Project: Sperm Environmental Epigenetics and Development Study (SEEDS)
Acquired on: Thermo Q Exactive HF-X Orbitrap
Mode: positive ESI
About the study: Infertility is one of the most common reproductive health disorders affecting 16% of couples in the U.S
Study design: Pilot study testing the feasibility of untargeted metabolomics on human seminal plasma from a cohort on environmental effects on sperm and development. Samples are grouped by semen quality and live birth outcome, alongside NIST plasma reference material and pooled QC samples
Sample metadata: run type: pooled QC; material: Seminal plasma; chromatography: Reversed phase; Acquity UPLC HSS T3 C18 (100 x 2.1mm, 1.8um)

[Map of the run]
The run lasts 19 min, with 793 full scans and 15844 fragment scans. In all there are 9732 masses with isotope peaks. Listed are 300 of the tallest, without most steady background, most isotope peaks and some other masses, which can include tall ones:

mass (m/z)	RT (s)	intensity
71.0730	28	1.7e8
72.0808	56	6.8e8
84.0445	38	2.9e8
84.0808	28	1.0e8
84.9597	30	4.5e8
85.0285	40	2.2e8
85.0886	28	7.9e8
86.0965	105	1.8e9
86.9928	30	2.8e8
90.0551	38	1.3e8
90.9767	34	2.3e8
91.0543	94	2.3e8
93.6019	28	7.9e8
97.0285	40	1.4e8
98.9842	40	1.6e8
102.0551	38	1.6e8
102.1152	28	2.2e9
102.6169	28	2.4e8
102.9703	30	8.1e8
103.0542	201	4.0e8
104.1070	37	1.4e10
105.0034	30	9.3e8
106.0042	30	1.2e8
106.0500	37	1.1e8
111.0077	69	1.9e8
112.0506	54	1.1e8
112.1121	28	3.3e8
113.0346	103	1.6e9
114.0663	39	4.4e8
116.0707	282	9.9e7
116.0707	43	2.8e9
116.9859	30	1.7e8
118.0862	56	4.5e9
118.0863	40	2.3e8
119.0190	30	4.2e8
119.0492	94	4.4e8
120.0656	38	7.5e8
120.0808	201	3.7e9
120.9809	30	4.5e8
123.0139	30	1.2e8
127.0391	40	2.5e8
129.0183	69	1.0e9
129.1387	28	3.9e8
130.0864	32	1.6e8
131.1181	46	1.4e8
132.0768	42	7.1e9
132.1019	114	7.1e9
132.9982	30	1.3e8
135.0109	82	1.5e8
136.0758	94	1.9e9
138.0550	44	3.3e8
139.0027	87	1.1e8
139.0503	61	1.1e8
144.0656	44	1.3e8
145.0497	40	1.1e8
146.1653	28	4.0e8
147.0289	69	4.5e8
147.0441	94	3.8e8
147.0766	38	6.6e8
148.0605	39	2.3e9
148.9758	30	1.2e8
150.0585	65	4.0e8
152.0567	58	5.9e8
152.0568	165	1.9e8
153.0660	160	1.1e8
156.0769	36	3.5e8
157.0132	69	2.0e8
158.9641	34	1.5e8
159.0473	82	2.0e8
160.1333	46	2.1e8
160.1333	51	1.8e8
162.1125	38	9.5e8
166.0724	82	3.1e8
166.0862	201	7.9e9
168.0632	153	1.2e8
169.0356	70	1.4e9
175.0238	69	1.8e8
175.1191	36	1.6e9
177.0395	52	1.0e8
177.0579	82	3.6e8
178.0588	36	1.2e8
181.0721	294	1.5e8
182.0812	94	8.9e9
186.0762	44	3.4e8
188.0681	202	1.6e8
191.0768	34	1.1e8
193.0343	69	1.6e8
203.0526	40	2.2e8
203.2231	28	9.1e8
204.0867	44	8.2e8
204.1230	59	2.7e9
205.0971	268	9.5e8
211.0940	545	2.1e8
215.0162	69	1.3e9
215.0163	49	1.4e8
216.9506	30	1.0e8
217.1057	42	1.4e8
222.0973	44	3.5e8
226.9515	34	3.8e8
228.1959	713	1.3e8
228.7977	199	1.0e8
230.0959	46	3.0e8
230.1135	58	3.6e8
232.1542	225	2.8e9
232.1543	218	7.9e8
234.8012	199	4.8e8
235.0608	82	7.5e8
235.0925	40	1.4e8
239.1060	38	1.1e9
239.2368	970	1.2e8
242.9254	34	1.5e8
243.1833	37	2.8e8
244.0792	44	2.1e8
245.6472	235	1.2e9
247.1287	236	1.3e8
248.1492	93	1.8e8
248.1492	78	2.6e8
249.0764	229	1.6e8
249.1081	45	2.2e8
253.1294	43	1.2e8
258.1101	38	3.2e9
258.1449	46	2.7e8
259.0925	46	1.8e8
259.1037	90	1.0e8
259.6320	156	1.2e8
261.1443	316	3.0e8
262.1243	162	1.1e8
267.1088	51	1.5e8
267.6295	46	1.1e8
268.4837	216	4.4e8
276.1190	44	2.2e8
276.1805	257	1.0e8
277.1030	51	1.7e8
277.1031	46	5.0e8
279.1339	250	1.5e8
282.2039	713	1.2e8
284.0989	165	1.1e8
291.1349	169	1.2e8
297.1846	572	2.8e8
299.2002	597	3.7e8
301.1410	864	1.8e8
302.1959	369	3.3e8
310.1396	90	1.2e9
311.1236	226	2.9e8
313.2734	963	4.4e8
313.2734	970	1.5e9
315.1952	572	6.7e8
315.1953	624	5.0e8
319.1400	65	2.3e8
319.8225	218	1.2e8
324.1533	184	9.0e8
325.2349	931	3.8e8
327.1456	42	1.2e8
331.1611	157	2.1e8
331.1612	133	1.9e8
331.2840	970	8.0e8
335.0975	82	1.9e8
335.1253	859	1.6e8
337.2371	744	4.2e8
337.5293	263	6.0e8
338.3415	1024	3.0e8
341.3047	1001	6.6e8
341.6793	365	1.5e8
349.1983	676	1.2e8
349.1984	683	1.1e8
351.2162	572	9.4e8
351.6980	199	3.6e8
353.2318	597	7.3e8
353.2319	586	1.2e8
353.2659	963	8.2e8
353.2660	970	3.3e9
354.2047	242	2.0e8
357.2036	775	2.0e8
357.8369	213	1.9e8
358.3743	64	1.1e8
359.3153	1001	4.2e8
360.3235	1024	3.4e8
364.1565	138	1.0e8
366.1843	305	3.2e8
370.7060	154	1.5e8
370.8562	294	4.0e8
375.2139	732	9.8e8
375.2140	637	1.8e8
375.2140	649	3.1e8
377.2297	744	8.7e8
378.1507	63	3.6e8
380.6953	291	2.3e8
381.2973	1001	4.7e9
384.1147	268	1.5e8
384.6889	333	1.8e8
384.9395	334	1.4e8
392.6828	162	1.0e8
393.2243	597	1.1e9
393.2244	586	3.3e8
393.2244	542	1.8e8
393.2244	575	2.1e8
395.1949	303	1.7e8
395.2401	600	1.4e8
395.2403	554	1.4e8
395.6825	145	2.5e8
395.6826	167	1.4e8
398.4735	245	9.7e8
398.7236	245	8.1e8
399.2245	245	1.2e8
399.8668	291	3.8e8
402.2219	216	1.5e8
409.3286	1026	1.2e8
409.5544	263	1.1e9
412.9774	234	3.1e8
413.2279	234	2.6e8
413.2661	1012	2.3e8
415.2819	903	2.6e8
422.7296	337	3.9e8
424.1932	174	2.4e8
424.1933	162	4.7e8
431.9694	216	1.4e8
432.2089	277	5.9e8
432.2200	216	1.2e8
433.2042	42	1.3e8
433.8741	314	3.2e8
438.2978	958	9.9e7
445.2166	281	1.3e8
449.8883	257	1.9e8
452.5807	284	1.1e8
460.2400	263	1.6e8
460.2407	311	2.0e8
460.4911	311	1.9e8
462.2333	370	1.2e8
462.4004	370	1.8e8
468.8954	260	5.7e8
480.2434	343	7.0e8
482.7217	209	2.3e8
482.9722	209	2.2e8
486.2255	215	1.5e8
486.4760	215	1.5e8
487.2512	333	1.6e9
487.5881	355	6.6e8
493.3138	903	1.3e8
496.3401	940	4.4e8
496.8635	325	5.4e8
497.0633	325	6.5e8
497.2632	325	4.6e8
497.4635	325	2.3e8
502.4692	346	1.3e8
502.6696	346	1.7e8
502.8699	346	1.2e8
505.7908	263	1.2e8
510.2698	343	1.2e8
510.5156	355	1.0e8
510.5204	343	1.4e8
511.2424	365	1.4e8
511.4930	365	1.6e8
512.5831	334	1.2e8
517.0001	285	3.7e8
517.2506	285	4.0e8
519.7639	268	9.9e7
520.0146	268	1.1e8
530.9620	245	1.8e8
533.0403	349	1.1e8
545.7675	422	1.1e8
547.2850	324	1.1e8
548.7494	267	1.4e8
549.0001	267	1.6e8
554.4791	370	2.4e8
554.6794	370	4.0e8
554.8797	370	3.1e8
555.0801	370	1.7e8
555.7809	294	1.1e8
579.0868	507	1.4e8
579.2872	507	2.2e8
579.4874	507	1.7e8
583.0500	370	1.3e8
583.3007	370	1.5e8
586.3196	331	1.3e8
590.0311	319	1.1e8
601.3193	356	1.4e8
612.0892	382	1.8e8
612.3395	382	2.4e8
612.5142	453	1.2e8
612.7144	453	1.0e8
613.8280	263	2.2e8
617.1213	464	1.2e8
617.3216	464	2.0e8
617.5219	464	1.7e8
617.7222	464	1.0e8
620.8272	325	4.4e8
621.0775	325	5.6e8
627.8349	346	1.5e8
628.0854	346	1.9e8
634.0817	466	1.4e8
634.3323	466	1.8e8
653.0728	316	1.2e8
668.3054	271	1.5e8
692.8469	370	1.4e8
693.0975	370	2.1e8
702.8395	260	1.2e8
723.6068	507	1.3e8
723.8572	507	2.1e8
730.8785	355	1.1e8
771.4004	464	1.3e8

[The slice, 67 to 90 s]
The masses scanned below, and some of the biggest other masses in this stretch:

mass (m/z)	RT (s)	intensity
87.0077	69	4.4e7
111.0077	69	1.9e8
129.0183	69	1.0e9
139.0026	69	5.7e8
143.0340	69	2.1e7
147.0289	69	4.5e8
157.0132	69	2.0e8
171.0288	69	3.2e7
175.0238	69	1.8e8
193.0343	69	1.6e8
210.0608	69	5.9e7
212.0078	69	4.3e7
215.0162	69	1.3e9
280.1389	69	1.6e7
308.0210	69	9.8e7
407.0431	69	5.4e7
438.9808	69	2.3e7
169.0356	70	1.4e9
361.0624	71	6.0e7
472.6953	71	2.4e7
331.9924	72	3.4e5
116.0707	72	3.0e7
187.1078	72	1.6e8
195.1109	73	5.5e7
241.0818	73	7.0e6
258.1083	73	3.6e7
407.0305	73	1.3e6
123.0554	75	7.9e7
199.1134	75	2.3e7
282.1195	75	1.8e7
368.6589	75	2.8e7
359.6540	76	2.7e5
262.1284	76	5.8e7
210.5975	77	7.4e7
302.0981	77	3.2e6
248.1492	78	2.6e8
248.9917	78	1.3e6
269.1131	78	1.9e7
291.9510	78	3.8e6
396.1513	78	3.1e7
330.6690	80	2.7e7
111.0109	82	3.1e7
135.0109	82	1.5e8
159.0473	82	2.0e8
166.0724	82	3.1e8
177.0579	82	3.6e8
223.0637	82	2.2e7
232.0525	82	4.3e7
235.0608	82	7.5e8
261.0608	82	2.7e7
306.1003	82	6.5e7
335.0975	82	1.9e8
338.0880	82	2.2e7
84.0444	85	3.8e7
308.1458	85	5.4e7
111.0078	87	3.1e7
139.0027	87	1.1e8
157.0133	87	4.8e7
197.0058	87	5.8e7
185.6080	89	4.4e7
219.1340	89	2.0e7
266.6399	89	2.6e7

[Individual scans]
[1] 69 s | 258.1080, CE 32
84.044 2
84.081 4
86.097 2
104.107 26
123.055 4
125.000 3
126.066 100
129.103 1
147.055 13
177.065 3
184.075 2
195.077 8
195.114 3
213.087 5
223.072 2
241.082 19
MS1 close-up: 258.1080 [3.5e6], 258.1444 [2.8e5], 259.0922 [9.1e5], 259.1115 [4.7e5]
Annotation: Likely formula C10H15N3O5 ([M+H]+, ion C10H16N3O5+).
Peak formulas, by exact mass:
- m/z 126.066 C5H8N3O+
- m/z 147.055 C8H7N2O+
- m/z 195.077 C9H11N2O3+
- m/z 213.087 C9H13N2O4+
- m/z 241.082 C10H13N2O5+
Candidates for C10H15N3O5 [M+H]+, with the chance of each:
- 5-Methylcytidine, Cc1cn(C2OC(CO)C(O)C2O)c(=O)nc1N, p=23%
- Cc1cnc(=O)[nH]c1NC1OC(CO)C(O)C1O, p=9%
- not listed, p=68%

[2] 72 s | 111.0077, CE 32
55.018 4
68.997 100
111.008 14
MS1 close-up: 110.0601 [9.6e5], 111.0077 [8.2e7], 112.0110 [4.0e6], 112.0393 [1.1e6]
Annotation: Ion formula C5H3O3+; adduct and structure open.
Peak formulas, by exact mass:
- m/z 55.018 C3H3O+
- m/z 68.997 C3HO2+
- m/z 111.008 C5H3O3+ precursor

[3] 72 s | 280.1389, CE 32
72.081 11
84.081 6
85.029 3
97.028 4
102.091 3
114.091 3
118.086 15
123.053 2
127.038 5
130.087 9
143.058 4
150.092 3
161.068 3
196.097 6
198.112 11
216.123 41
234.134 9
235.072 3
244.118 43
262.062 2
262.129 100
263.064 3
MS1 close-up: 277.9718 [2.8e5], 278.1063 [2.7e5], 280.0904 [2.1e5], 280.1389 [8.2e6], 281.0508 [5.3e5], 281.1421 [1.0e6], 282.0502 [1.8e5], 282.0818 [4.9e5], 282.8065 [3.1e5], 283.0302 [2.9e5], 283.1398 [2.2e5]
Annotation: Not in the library, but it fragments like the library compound (CC(C)CC(NC(C=O)C(O)C(O)C(O)CO)C(=O)O) offset by -14.0157 = -CH2. So [M+H]+ of C11H21NO7. Likely change: one CH2 fewer (demethylated form or lower homolog). Treat the relationship as a lead only.
Peak formulas, by exact mass:
- m/z 72.081 C4H10N+
- m/z 85.029 C4H5O2+
- m/z 97.028 C5H5O2+
- m/z 114.091 C6H12NO+
- m/z 118.086 C5H12NO2+
- m/z 127.038 C6H7O3+
- m/z 150.092 C9H12NO+
- m/z 196.097 C10H14NO3+
- m/z 198.112 C10H16NO3+
- m/z 216.123 C10H18NO4+
- m/z 234.134 C10H20NO5+
- m/z 244.118 C11H18NO5+
- m/z 262.129 C11H20NO6+

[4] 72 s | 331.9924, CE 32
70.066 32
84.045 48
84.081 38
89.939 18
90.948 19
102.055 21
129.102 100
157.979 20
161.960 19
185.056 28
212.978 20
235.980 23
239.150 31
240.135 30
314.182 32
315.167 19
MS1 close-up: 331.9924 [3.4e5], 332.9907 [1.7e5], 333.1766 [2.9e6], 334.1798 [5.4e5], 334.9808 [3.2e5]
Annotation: Small ions: 102.055 C4H8NO2+, 84.081 C5H10N+, 84.045 C4H6NO+, 70.066 C4H8N+. Commonly read as 84.081 (lysine or pipecolate immonium), 84.045 (glutamate or glutamine fragment), 70.066 (proline immonium), though other structures fit.

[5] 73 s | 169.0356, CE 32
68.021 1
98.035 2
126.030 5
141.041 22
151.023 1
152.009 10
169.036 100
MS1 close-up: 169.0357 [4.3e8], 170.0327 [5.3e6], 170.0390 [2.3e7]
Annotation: [M+H]+, C5H4N4O3, O=c1[nH]c(=O)c2[nH]c(=O)[nH]c2[nH]1, Uric acid [level 2] A positional isomer or stereoisomer could give the same spectrum.
Peak formulas, by exact mass:
- m/z 98.035 C3H4N3O+
- m/z 126.030 C4H4N3O2+
- m/z 141.041 C4H5N4O2+
- m/z 169.036 C5H5N4O3+ precursor

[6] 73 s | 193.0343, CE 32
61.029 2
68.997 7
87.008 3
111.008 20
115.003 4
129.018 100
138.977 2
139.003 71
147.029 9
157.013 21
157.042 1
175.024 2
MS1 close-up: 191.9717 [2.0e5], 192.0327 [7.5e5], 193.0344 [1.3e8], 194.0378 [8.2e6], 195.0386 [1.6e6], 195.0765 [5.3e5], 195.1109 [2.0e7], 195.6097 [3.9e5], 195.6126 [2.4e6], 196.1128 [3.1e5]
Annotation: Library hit: Citric acid; C6H8O7; [M+H]+; O=C(O)CC(O)(CC(=O)O)C(=O)O.
Peak formulas, by exact mass:
- m/z 68.997 C3HO2+
- m/z 87.008 C3H3O3+
- m/z 111.008 C5H3O3+
- m/z 115.003 C4H3O4+
- m/z 129.018 C5H5O4+
- m/z 147.029 C5H7O5+
- m/z 157.013 C6H5O5+

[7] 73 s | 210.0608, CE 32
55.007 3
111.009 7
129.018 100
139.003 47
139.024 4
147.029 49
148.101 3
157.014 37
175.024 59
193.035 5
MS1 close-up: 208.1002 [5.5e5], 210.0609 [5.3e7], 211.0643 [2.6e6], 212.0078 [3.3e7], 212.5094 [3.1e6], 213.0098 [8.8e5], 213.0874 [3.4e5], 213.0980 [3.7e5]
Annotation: Elutes with scan 6, and together they fit one molecule, C6H8O7, as [M+H]+ there and [M+NH4]+ here. Level 2: Citric acid | C6H8O7 | [M+NH4]+ | O=C(O)CC(O)(CC(=O)O)C(=O)O.
Peak formulas, by exact mass:
- m/z 129.018 C5H5O4+
- m/z 147.029 C5H7O5+
- m/z 157.014 C6H5O5+
- m/z 175.024 C6H7O6+
- m/z 193.035 C6H9O7+

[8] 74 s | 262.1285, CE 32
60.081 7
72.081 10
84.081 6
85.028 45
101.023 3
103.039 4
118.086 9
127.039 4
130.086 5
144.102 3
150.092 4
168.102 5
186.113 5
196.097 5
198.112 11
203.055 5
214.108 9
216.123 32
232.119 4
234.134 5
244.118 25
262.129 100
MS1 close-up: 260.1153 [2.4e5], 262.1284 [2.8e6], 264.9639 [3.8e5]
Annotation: Level 3: CAR 4:1;O2 | C11H19NO6 | [M+H]+.
Peak formulas, by exact mass:
- m/z 60.081 C3H10N+
- m/z 72.081 C4H10N+
- m/z 84.081 C5H10N+
- m/z 85.028 C4H5O2+
- m/z 101.023 C4H5O3+
- m/z 103.039 C4H7O3+
- m/z 118.086 C5H12NO2+
- m/z 127.039 C6H7O3+
- m/z 130.086 C6H12NO2+
- m/z 144.102 C7H14NO2+
- m/z 150.092 C9H12NO+
- m/z 168.102 C9H14NO2+
- m/z 186.113 C9H16NO3+
- m/z 196.097 C10H14NO3+
- m/z 198.112 C10H16NO3+
- m/z 203.055 C8H11O6+
- m/z 214.108 C10H16NO4+
- m/z 216.123 C10H18NO4+
- m/z 232.119 C10H18NO5+
- m/z 234.134 C10H20NO5+
- m/z 244.118 C11H18NO5+
- m/z 262.129 C11H20NO6+ precursor

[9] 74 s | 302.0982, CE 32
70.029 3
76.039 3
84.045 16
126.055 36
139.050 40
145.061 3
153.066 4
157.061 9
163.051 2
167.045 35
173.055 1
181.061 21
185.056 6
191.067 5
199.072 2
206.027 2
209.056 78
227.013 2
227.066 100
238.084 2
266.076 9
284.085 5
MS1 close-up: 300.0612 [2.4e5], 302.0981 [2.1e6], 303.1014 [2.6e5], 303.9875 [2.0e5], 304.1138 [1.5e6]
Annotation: Ion formula C11H16N3O7+; adduct and structure open.
Peak formulas, by exact mass:
- m/z 84.045 C4H6NO+
- m/z 126.055 C6H8NO2+
- m/z 139.050 C6H7N2O2+
- m/z 157.061 C6H9N2O3+
- m/z 167.045 C7H7N2O3+
- m/z 181.061 C8H9N2O3+
- m/z 185.056 C7H9N2O4+
- m/z 191.067 C6H11N2O5+
- m/z 209.056 C9H9N2O4+
- m/z 227.066 C9H11N2O5+

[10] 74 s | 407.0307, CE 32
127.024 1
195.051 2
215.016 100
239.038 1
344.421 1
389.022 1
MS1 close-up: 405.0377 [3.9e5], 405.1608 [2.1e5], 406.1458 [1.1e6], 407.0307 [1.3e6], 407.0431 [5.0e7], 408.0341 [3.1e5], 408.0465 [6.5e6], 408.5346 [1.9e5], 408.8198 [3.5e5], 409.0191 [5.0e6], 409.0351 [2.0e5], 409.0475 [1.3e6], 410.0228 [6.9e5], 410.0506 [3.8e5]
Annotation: Formula candidates: C14H16ClN2O8S+, score 0.43. The spectrum may be mixed.

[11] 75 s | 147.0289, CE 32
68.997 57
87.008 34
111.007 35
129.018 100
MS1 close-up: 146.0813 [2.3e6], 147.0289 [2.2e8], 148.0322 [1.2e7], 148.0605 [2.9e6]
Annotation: Ion formula C5H7O5+; adduct and structure open. Possibly formed in the source.
Peak formulas, by exact mass:
- m/z 68.997 C3HO2+
- m/z 87.008 C3H3O3+
- m/z 111.007 C5H3O3+
- m/z 129.018 C5H5O4+

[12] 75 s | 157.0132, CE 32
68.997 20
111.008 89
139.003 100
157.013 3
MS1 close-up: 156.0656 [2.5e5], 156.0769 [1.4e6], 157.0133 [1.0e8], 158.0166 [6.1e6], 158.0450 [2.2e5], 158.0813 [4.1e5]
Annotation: Elutes with scan 6, and together they fit one molecule, C6H8O7, as [M+H]+ there and [M+H-2H2O]+ here. That would make the ion C6H5O5+.
Peak formulas, by exact mass:
- m/z 68.997 C3HO2+
- m/z 111.008 C5H3O3+
- m/z 157.013 C6H5O5+ precursor

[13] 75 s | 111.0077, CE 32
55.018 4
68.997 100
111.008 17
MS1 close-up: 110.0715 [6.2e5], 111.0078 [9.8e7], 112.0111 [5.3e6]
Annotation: Elutes with scan 6, whose fragments include this mass, so it may be a piece formed before the scan. Going by this scan only: Ion formula C5H3O3+; adduct and structure open.
Peak formulas, by exact mass:
- m/z 55.018 C3H3O+
- m/z 68.997 C3HO2+
- m/z 111.008 C5H3O3+ precursor

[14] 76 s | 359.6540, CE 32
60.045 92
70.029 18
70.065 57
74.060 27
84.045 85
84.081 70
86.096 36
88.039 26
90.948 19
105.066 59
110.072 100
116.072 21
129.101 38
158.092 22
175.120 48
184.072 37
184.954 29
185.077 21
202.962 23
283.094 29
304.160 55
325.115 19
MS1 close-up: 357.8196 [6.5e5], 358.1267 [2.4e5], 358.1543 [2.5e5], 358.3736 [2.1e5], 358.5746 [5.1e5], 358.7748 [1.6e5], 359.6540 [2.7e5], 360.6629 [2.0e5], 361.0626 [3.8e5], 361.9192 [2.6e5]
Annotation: Small ions: 110.072 C5H8N3+, 105.066 C3H9N2O2+, 88.039 C3H6NO2+, 86.096 C5H12N+, 84.081 C5H10N+, 84.045 C4H6NO+, 74.060 C3H8NO+, 70.065 C4H8N+, 70.029 C3H4NO+, 60.045 C2H6NO+. Commonly read as 110.072 (histidine immonium), 84.081 (lysine or pipecolate immonium), 84.045 (glutamate or glutamine fragment), though other structures fit.

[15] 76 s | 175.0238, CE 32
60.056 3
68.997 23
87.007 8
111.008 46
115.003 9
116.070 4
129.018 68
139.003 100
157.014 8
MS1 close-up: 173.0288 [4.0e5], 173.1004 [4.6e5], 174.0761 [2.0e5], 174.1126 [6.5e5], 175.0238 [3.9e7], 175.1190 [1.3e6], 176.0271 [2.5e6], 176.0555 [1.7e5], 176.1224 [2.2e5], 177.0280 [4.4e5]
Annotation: Comes out with scan 6, and the two masses fit one molecule, C6H8O7, as [M+H]+ there and [M+H-H2O]+ here. That would make the ion C6H7O6+.
Peak formulas, by exact mass:
- m/z 68.997 C3HO2+
- m/z 87.007 C3H3O3+
- m/z 111.008 C5H3O3+
- m/z 115.003 C4H3O4+
- m/z 129.018 C5H5O4+
- m/z 157.014 C6H5O5+

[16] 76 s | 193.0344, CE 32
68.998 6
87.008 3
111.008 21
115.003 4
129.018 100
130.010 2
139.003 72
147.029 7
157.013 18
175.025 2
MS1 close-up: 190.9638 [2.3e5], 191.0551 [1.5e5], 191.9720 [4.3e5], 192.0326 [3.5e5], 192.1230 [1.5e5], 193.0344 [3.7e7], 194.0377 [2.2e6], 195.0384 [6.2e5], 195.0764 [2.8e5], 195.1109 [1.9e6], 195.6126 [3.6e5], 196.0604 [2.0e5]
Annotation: [M+H]+ of Citric acid (C6H8O7); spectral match. O=C(O)CC(O)(CC(=O)O)C(=O)O.
Peak formulas, by exact mass:
- m/z 68.998 C3HO2+
- m/z 87.008 C3H3O3+
- m/z 111.008 C5H3O3+
- m/z 115.003 C4H3O4+
- m/z 129.018 C5H5O4+
- m/z 147.029 C5H7O5+
- m/z 157.013 C6H5O5+

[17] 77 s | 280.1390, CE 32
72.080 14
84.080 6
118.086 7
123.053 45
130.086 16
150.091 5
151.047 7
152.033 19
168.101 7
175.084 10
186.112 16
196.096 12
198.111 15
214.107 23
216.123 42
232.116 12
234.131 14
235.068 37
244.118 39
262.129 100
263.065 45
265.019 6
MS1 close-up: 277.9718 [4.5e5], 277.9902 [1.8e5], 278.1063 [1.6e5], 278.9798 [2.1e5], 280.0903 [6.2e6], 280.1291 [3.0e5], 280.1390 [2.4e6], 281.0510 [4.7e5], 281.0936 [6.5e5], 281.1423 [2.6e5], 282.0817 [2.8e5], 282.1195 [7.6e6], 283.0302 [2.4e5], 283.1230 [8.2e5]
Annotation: Likely formula C11H21NO7 ([M+H]+, ion C11H22NO7+).
Peak formulas, by exact mass:
- m/z 72.080 C4H10N+
- m/z 84.080 C5H10N+
- m/z 118.086 C5H12NO2+
- m/z 130.086 C6H12NO2+
- m/z 150.091 C9H12NO+
- m/z 186.112 C9H16NO3+
- m/z 214.107 C10H16NO4+
- m/z 216.123 C10H18NO4+
- m/z 244.118 C11H18NO5+
- m/z 262.129 C11H20NO6+

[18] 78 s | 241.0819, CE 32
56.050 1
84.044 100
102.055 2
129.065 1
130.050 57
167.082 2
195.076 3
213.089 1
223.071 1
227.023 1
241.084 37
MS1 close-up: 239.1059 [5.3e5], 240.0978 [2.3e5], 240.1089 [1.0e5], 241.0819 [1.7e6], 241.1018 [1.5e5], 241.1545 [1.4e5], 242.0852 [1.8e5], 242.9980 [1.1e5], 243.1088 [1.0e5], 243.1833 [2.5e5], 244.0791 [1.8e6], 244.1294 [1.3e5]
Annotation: Elutes with scan 1, and together they fit one molecule, C10H15N3O5, as [M+H]+ there and [M+H-NH3]+ here. That would make the ion C10H13N2O5+.
Peak formulas, by exact mass:
- m/z 84.044 C4H6NO+
- m/z 130.050 C5H8NO3+
- m/z 241.084 C10H13N2O5+ precursor

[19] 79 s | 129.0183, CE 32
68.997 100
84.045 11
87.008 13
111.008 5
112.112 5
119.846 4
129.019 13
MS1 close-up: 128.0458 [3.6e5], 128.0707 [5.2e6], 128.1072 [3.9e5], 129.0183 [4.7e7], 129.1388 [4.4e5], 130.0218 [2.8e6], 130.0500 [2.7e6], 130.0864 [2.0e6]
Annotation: Comes out with scan 11, and together they fit one molecule, C5H6O5, as [M+H]+ there and [M+H-H2O]+ here. The ion is then C5H5O4+.
Peak formulas, by exact mass:
- m/z 68.997 C3HO2+
- m/z 87.008 C3H3O3+
- m/z 111.008 C5H3O3+
- m/z 129.019 C5H5O4+ precursor

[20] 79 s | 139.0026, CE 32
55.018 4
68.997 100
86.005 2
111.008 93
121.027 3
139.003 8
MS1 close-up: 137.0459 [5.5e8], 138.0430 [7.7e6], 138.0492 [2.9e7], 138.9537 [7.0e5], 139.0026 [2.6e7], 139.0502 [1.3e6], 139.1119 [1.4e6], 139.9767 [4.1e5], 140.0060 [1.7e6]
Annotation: Ion formula C6H3O4+; adduct and structure open.
Peak formulas, by exact mass:
- m/z 55.018 C3H3O+
- m/z 68.997 C3HO2+
- m/z 111.008 C5H3O3+
- m/z 139.003 C6H3O4+ precursor
Candidates for C6H4O5 [M+H-H2O]+, with the chance of each:
- 2-hydroxy-6-oxopyran-4-carboxylic acid, O=C(O)c1cc(O)oc(=O)c1, p=5%
- 4-hydroxy-6-oxopyran-3-carboxylic acid, O=C(O)c1coc(=O)cc1O, p=5%
- 4-hydroxy-6-oxopyran-2-carboxylic acid, O=C(O)c1cc(O)cc(=O)o1, p=4%
- not listed, p=86%

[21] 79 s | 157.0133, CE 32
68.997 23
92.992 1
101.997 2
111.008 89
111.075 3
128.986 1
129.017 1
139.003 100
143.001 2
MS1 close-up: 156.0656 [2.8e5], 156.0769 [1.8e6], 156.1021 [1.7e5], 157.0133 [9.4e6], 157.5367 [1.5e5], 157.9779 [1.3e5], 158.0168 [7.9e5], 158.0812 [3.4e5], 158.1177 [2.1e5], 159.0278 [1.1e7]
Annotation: Elutes with scan 6, and the two masses fit one molecule, C6H8O7, as [M+H]+ there and [M+H-2H2O]+ here. The ion is then C6H5O5+.
Peak formulas, by exact mass:
- m/z 68.997 C3HO2+
- m/z 111.008 C5H3O3+

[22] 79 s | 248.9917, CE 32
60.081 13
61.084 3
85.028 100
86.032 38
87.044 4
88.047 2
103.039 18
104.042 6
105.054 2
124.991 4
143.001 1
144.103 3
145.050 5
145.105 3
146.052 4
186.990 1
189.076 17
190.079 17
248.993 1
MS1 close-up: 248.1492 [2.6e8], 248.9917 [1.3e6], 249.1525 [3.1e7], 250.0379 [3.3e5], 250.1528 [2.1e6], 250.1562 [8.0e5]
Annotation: Small ions: 85.028 C4H5O2+. Commonly read as 85.028 (the acylcarnitine marker), though other structures fit. The spectrum may be mixed.

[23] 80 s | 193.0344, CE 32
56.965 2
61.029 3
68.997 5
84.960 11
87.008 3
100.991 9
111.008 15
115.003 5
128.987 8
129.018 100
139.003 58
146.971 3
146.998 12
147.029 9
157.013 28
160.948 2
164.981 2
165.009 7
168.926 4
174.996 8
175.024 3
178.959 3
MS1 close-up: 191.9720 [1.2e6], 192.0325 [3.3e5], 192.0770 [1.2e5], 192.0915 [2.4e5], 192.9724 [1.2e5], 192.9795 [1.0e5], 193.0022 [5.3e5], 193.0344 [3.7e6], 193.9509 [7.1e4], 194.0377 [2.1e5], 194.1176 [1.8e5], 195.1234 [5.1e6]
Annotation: [M+H]+ of C6H8O7. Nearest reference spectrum Citric acid, O=C(O)CC(O)(CC(=O)O)C(=O)O; the fit is partial, so an isomer is as likely.
Peak formulas, by exact mass:
- m/z 68.997 C3HO2+
- m/z 87.008 C3H3O3+
- m/z 111.008 C5H3O3+
- m/z 115.003 C4H3O4+
- m/z 129.018 C5H5O4+
- m/z 147.029 C5H7O5+
- m/z 157.013 C6H5O5+

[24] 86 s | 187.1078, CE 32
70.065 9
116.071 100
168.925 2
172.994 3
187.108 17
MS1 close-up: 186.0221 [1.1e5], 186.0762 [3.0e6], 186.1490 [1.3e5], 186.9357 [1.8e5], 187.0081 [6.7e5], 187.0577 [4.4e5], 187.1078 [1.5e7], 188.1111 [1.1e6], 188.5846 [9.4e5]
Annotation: Tentatively Alanyl-proline, CC(N)C(=O)N1CCCC1C(=O)O or a related isomer (C8H14N2O3, [M+H]+).
Peak formulas, by exact mass:
- m/z 70.065 C4H8N+
- m/z 116.071 C5H10NO2+
- m/z 187.108 C8H15N2O3+ precursor

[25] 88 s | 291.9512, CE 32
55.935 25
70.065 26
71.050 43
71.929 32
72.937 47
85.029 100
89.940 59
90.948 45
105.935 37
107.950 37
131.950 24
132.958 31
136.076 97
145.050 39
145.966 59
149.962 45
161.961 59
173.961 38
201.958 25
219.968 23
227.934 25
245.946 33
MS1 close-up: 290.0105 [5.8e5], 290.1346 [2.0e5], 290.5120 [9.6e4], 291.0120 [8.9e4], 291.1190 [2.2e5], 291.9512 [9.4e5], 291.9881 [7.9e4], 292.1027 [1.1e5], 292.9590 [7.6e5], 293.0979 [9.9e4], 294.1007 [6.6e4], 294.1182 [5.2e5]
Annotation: Reads as inorganic or metal-containing ion.

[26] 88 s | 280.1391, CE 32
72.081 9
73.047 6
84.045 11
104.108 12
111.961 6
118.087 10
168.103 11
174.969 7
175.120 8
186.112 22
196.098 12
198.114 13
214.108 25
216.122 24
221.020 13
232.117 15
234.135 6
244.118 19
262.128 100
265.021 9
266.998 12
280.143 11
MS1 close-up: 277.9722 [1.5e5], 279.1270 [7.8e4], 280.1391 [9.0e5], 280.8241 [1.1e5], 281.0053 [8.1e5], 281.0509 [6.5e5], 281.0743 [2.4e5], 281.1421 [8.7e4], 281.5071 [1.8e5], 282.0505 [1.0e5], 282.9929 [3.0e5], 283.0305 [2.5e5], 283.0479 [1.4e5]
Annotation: Tentatively CC(C)C(NC(C=O)C(O)C(O)C(O)CO)C(=O)O or a related isomer (C11H21NO7, [M+H]+).
Peak formulas, by exact mass:
- m/z 72.081 C4H10N+
- m/z 84.045 C4H6NO+
- m/z 104.108 C5H14NO+
- m/z 118.087 C5H12NO2+
- m/z 186.112 C9H16NO3+
- m/z 214.108 C10H16NO4+
- m/z 216.122 C10H18NO4+
- m/z 234.135 C10H20NO5+
- m/z 244.118 C11H18NO5+
- m/z 262.128 C11H20NO6+
Candidates for C11H21NO7 [M+H]+, with the chance of each:
- CC(C)C(NC(C=O)C(O)C(O)C(O)CO)C(=O)O, p=19%
- CC(C)C(NCC(=O)C(O)C(O)C(O)CO)C(=O)O, p=5%
- N-(1-Deoxy-1-fructosyl)valine, CC(C)C(NCC1(O)OC(CO)C(O)C1O)C(=O)O, p=3%
- not listed, p=73%

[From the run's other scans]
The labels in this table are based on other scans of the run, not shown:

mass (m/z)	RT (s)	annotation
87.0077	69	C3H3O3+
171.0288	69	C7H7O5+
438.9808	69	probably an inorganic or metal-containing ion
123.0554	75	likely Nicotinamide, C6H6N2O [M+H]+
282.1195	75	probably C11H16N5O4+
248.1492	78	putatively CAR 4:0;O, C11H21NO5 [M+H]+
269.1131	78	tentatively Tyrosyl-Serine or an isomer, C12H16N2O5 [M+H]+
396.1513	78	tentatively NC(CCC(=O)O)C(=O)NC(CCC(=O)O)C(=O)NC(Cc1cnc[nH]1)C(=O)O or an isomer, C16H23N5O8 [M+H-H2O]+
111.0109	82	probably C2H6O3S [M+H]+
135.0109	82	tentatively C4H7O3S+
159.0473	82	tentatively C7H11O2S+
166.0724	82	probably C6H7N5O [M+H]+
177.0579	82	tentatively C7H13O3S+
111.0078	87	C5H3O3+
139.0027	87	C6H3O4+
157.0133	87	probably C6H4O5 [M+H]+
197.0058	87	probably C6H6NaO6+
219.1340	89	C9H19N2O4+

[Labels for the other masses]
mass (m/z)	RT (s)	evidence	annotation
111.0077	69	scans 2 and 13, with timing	C5H3O3+, probably an in-source fragment of the molecule that gives 193.0343 (putatively Citric acid)
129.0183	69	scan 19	C5H5O4+
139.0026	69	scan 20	C6H3O4+
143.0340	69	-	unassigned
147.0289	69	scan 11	C5H7O5+
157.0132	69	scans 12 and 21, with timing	probably [M+H-2H2O]+ of the molecule that gives 193.0343 (putatively Citric acid)
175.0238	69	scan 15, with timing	probably [M+H-H2O]+ of the molecule that gives 193.0343 (putatively Citric acid)
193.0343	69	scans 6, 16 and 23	putatively Citric acid, C6H8O7 [M+H]+
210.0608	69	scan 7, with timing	probably [M+NH4]+ of the molecule that gives 193.0343 (putatively Citric acid)
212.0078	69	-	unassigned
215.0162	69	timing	probably [M+Na]+ of the molecule that gives 193.0343 (putatively Citric acid)
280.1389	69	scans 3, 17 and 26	tentatively CC(C)C(NC(C=O)C(O)C(O)C(O)CO)C(=O)O or an isomer, C11H21NO7 [M+H]+
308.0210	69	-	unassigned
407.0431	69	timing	probably [2M+Na]+ of the molecule that gives 193.0343 (putatively Citric acid)
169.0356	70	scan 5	putatively Uric acid, C5H4N4O3 [M+H]+
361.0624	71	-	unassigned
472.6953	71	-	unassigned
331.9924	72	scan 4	unassigned
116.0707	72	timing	probably an in-source fragment of the molecule that gives 187.1078 (tentatively Alanyl-proline or an isomer)
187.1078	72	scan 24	tentatively Alanyl-proline or an isomer, C8H14N2O3 [M+H]+
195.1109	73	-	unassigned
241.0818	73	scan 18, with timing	probably [M+H-NH3]+ of the molecule that gives 258.1083 (C10H15N3O5)
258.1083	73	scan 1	probably C10H15N3O5 [M+H]+
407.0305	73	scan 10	unassigned
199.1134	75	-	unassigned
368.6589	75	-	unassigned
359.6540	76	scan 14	unassigned
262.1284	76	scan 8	CAR 4:1;O2, C11H19NO6 [M+H]+
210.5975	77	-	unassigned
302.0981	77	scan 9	C11H16N3O7+
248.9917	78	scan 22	unassigned
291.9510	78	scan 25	probably an inorganic or metal-containing ion
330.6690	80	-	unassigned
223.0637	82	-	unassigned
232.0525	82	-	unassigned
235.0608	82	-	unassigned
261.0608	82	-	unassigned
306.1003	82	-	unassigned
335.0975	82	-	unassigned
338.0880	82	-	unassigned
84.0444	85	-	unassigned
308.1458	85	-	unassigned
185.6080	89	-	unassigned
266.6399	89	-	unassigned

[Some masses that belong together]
- At 69 s, 7 masses probably come from one molecule, putatively Citric acid (C6H8O7): 193.0343 [M+H]+, 215.0162 [M+Na]+, 210.0608 [M+NH4]+, 175.0238 [M+H-H2O]+, 157.0132 [M+H-2H2O]+, 407.0431 [2M+Na]+ and 111.0077 fragment.
- At 72 s, 2 masses probably come from one molecule, tentatively Alanyl-proline or an isomer (C8H14N2O3): 187.1078 [M+H]+ and 116.0707 fragment.
- At 73 s, 2 masses probably come from one molecule, C10H15N3O5: 258.1083 [M+H]+ and 241.0818 [M+H-NH3]+.